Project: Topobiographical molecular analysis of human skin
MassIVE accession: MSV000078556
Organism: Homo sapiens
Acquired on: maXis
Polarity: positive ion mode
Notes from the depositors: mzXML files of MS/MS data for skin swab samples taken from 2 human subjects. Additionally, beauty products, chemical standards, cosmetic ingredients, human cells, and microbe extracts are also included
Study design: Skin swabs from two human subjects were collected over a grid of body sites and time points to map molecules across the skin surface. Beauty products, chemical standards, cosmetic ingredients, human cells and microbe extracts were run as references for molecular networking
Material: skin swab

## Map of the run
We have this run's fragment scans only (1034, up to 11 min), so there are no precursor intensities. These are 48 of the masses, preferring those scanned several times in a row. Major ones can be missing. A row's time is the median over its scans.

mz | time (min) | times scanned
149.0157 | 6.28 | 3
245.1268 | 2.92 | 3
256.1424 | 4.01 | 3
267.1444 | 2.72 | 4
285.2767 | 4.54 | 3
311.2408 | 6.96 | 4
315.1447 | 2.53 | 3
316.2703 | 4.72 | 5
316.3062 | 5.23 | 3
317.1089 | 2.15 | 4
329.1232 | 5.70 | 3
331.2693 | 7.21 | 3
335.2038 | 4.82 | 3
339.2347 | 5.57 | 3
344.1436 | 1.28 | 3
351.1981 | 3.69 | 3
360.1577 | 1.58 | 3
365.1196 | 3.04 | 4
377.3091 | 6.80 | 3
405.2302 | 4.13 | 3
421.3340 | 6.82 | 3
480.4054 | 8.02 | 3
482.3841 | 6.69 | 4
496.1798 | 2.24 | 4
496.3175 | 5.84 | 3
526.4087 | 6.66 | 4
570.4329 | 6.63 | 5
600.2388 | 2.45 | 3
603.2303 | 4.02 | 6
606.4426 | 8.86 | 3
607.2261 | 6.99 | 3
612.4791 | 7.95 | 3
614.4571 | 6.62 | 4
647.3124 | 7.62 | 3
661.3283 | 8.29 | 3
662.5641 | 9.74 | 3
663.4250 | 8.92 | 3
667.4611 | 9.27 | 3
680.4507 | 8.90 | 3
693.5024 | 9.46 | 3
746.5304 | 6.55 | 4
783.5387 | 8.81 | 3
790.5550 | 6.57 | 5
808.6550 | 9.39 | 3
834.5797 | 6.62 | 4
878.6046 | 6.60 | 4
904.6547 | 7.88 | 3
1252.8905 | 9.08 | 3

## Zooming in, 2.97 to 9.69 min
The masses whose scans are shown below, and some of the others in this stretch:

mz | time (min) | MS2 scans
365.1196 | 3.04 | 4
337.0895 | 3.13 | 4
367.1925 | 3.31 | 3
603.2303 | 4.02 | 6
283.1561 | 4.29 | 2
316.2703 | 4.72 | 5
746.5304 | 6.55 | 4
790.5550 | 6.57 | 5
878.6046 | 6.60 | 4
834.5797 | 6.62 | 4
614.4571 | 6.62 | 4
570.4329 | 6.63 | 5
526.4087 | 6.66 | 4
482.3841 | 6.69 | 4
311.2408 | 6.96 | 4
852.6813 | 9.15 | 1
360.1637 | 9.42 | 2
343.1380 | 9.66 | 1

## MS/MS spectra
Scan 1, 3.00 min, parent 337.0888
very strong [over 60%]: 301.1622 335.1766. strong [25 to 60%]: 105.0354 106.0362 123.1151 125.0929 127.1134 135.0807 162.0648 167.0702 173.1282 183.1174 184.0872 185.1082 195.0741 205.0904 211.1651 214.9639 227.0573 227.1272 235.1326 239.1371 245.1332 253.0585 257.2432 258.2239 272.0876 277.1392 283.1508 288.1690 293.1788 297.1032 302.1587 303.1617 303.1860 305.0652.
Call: Tentative composition C16H17O8+. Another ion of the same compound would help confirm this.

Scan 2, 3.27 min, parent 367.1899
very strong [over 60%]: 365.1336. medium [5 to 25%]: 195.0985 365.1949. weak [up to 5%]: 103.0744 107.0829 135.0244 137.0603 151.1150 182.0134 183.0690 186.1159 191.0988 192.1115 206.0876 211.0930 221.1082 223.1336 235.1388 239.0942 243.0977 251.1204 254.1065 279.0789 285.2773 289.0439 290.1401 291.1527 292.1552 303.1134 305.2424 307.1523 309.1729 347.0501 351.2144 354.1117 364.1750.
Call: Tentative composition C21H28NaO4+. Another ion of the same compound would help confirm this. Some main peaks are unassigned, so the spectrum may be mixed.

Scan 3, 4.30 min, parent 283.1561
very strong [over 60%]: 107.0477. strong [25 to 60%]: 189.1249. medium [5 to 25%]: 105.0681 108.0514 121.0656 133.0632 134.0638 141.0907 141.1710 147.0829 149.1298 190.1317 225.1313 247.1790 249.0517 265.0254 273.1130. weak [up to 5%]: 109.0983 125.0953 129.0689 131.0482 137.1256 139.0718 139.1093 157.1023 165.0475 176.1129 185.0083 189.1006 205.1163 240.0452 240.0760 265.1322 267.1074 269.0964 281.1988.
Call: Tentative composition C15H23O5+. Confidence 0.61.
Fragment ions: 189.1249 C13H17O+ (C2H6O4 lost); 149.1298 C11H17+; 141.0907 C8H13O2+; 139.1093 C9H15O+; 133.0632 C9H9O+; 131.0482 C9H7O+; 129.0689 C10H9+; 121.0656 C8H9O+; 107.0477 C7H7O+; 105.0681 C8H9+

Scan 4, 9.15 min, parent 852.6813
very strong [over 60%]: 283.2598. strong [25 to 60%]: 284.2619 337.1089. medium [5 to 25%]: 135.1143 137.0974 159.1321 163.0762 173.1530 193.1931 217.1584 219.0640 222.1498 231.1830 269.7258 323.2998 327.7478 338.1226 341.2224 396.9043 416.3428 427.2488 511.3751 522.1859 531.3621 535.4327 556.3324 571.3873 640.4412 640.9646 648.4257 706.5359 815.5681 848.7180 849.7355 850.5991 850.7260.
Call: Likely formula C46H90O12 ([M+NH4]+, ion C46H94NO12+). A better scan would help confirm this. Confidence 0.74.
Structure candidates for C46H90O12 [M+NH4]+, most likely first: CCCCCCCCCCCCCCCC(=O)OCCOCCOCCOCCOCCOCCOCCOCCOCCOC(=O)CCCCCCCCCCC, p=0.34; CCCCCCCCCCCCCC(=O)OCCOCCOCCOCCOCCOCCOCCOCCOCCOC(=O)CCCCCCCCCCCCC (in silico), p=0.04; none of these, p=0.62
Fragment ions: 706.5359 C38H76NO10+; 556.3324 C25H50NO12+; 511.3751 C26H55O9+; 341.2224 C26H29+; 283.2598 C18H35O2+; 222.1498 C13H20NO2+; 219.0640 C12H11O4+; 217.1584 C15H21O+; 193.1931 C14H25+; 173.1530 C10H21O2+; 163.0762 C10H11O2+; 135.1143 C10H15+

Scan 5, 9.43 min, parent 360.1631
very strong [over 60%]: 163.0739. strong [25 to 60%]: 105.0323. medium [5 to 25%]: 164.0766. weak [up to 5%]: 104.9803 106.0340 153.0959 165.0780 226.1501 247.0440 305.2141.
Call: Tentative composition C16H26NO8+. A better scan would help confirm this. Confidence 0.58.
Fragment ions: 163.0739 C10H11O2+; 105.0323 C7H5O+

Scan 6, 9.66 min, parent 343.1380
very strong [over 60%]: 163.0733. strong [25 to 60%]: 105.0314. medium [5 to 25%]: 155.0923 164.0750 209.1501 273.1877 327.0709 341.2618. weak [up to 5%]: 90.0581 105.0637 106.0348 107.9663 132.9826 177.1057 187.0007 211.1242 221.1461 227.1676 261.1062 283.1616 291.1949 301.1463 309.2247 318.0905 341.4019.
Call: Tentative composition C16H23O8+. Another ion of the same compound would help confirm this. Confidence 0.58.
Fragment ions: 209.1501 C13H21O2+; 163.0733 C10H11O2+; 105.0314 C7H5O+

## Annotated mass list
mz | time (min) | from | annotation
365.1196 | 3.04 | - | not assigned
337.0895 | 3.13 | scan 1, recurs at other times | tentatively C16H17O8+ (perhaps background, or a peak's tail)
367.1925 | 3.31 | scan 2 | tentatively C21H28NaO4+ (the spectrum may be mixed)
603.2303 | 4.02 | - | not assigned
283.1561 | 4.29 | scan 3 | tentatively C15H23O5+
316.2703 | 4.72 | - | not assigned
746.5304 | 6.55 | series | probably an ethoxylated polymer, one of a series 44.026 Da apart in neutral mass
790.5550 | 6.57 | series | probably an ethoxylated polymer, one of a series 44.026 Da apart in neutral mass
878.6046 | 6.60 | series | probably an ethoxylated polymer, one of a series 44.026 Da apart in neutral mass
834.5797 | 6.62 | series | probably an ethoxylated polymer, one of a series 44.026 Da apart in neutral mass
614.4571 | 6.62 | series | probably an ethoxylated polymer, one of a series 44.026 Da apart in neutral mass
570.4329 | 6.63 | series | probably an ethoxylated polymer, one of a series 44.026 Da apart in neutral mass
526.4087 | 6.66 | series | probably an ethoxylated polymer, one of a series 44.026 Da apart in neutral mass
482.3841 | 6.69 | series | probably an ethoxylated polymer, one of a series 44.026 Da apart in neutral mass
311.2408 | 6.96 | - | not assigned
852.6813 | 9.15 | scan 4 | probably C46H90O12 [M+NH4]+
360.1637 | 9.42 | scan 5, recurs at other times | tentatively C16H26NO8+ (perhaps background, or a peak's tail)
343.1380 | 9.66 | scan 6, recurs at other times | tentatively C16H23O8+ (perhaps background, or a peak's tail)